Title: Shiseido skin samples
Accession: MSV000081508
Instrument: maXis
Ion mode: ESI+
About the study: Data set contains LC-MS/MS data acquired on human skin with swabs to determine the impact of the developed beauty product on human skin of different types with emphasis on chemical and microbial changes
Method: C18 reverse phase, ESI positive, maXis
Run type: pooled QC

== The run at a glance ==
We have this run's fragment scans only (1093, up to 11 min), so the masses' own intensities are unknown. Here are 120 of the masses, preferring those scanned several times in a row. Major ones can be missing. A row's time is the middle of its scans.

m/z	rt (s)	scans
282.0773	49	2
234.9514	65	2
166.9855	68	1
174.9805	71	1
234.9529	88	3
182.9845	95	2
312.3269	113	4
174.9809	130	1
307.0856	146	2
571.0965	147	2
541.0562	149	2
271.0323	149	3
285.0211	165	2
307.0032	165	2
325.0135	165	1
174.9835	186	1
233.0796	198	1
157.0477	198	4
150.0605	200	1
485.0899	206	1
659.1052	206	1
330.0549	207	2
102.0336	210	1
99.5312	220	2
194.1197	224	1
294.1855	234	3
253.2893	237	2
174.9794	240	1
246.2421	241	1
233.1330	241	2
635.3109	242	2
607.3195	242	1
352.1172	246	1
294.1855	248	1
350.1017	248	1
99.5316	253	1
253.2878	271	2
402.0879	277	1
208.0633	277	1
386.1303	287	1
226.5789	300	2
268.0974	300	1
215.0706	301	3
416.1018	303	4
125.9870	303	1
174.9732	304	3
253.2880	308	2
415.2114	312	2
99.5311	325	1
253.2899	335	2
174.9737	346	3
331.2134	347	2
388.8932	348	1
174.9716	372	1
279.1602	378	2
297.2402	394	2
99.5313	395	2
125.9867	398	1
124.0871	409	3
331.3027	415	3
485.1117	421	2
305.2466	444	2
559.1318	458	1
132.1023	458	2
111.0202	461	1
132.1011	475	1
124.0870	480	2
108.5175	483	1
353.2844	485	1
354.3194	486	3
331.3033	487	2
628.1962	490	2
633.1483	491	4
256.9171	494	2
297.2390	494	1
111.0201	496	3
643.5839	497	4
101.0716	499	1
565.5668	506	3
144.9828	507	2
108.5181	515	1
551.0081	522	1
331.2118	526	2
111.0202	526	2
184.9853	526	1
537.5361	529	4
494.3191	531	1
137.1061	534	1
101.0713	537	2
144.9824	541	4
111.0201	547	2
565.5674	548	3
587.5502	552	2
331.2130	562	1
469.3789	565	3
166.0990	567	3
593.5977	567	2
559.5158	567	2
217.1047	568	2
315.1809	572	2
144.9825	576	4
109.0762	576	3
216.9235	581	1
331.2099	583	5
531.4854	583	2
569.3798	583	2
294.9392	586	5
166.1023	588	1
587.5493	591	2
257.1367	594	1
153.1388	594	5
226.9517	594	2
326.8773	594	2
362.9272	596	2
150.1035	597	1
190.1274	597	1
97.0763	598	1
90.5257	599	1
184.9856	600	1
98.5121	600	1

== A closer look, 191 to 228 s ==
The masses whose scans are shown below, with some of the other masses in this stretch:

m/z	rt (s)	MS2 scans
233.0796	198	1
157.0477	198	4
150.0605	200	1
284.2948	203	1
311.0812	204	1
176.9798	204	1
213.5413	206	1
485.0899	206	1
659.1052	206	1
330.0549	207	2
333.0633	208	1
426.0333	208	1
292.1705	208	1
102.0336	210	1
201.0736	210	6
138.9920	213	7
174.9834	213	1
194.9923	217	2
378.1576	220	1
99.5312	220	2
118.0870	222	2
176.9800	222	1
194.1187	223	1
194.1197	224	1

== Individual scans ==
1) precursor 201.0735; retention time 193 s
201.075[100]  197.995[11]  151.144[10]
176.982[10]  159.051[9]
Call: Likely inorganic or metal-containing ion. This scan alone may not settle the call. Estimated probability 0.77.

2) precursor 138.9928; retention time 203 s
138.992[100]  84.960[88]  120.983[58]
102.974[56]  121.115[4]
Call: Reads as calcium adduct ion (CaCH7O5+). Estimated probability 0.79.

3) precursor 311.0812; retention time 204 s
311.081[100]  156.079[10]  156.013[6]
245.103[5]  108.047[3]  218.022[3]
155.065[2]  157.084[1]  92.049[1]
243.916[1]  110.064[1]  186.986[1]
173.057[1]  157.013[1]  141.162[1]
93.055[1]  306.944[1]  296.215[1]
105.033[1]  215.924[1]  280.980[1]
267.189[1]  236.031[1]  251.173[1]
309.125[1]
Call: Level 3: C12H14N4O4S | [M+H]+ | Sulfadimethoxine or isomer | COc1cc(NS(=O)(=O)c2ccc(N)cc2)nc(OC)n1. Compound class: Benzenoids > Benzene and substituted derivatives.
Fragment ions: 311.081 C12H15N4O4S+ precursor | 245.103 C12H13N4O2+ (loss of H2O2S) | 173.057 C6H9N2O4+ | 156.013 C6H6NO2S+ | 155.065 C7H11N2S+ | 93.055 C3H9O3+ | 92.049 C6H6N+

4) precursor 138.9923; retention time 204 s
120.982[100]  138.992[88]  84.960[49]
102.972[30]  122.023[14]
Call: Reads as calcium adduct ion (CaCH7O5+). Estimated probability 0.79.

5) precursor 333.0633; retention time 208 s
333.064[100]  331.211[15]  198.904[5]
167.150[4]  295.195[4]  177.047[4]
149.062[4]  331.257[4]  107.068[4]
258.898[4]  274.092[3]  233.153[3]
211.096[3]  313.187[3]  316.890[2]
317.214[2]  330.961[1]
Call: Appears at about the same time as scan 3, and together they fit one molecule, C12H14N4O4S, as [M+H]+ there and [M+Na]+ here. The ion is then C12H14N4NaO4S+.

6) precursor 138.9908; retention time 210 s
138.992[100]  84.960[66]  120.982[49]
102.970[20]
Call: Reads as calcium adduct ion (CaCH7O5+). Estimated probability 0.79.

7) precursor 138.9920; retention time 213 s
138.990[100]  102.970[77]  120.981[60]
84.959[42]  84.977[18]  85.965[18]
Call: Reads as calcium adduct ion (CaCH7O5+). Estimated probability 0.79.

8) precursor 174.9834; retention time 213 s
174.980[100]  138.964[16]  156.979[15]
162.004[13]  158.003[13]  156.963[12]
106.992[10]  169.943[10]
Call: Likely inorganic or metal-containing ion. This scan alone may not settle the call. Estimated probability 0.78.

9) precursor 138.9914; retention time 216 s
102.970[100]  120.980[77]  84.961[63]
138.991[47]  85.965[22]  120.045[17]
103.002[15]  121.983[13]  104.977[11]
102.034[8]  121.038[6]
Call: Reads as calcium adduct ion (CaCH7O5+). Estimated probability 0.79.

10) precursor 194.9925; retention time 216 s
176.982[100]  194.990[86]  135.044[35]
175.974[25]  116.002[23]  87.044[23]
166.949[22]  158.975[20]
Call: Likely inorganic or metal-containing ion. Estimated probability 0.80.

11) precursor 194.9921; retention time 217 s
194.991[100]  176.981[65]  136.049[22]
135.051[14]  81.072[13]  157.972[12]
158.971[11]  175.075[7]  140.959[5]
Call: Best ion formula, uncertain: C6H4NaO6+. This scan alone may not settle the call.

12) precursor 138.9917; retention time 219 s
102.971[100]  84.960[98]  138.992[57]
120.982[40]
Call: Reads as calcium adduct ion (CaCH7O5+). Estimated probability 0.79.

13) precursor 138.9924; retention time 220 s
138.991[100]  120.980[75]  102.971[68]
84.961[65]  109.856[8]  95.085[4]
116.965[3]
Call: Reads as calcium adduct ion (CaCH7O5+). Estimated probability 0.79.

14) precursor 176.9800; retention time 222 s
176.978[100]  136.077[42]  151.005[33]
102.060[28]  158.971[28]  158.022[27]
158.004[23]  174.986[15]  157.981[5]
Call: Best ion formula, uncertain: C6H2NaO5+. This ion alone may not settle the call. Much of the strong signal is not assigned to this ion.

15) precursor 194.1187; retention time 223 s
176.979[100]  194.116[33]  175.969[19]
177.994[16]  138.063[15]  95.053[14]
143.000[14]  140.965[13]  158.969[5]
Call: Best ion formula, uncertain: C11H16NO2+. This scan alone may not settle the call. Much of the strong signal is not assigned to this ion.

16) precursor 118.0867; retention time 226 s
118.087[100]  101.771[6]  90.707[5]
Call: Best ion formula, uncertain: C5H12NO2+. This scan alone may not settle the call.

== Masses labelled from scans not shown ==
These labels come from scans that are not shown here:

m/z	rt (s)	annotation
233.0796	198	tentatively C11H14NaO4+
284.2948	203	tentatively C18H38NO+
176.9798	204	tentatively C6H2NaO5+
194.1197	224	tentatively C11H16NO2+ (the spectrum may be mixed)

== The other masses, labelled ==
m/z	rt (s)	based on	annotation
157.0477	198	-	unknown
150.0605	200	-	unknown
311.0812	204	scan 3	tentatively Sulfadimethoxine or an isomer, C12H14N4O4S [M+H]+, often an added standard
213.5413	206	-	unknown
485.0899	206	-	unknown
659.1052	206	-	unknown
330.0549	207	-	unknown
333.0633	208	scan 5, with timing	probably [M+Na]+ of the molecule that gives 311.0812 (tentatively Sulfadimethoxine or an isomer), often an added standard
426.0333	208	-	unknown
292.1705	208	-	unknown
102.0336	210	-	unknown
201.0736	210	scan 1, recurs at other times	probably an inorganic or metal-containing ion (perhaps background, or a peak's tail)
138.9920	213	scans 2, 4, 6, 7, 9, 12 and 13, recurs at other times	probably a calcium adduct ion (perhaps background, or a peak's tail)
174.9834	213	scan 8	probably an inorganic or metal-containing ion
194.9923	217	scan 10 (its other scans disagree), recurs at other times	probably an inorganic or metal-containing ion (perhaps background, or a peak's tail)
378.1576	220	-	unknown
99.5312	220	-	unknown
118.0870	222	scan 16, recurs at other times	tentatively C5H12NO2+ (perhaps background, or a peak's tail)
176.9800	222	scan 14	tentatively C6H2NaO5+ (the spectrum may be mixed)
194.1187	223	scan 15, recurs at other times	tentatively C11H16NO2+ (the spectrum may be mixed) (perhaps background, or a peak's tail)

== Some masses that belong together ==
- At 204 s, 2 masses probably come from one molecule, tentatively Sulfadimethoxine or an isomer (C12H14N4O4S), often an added standard: 311.0812 [M+H]+ and 333.0633 [M+Na]+.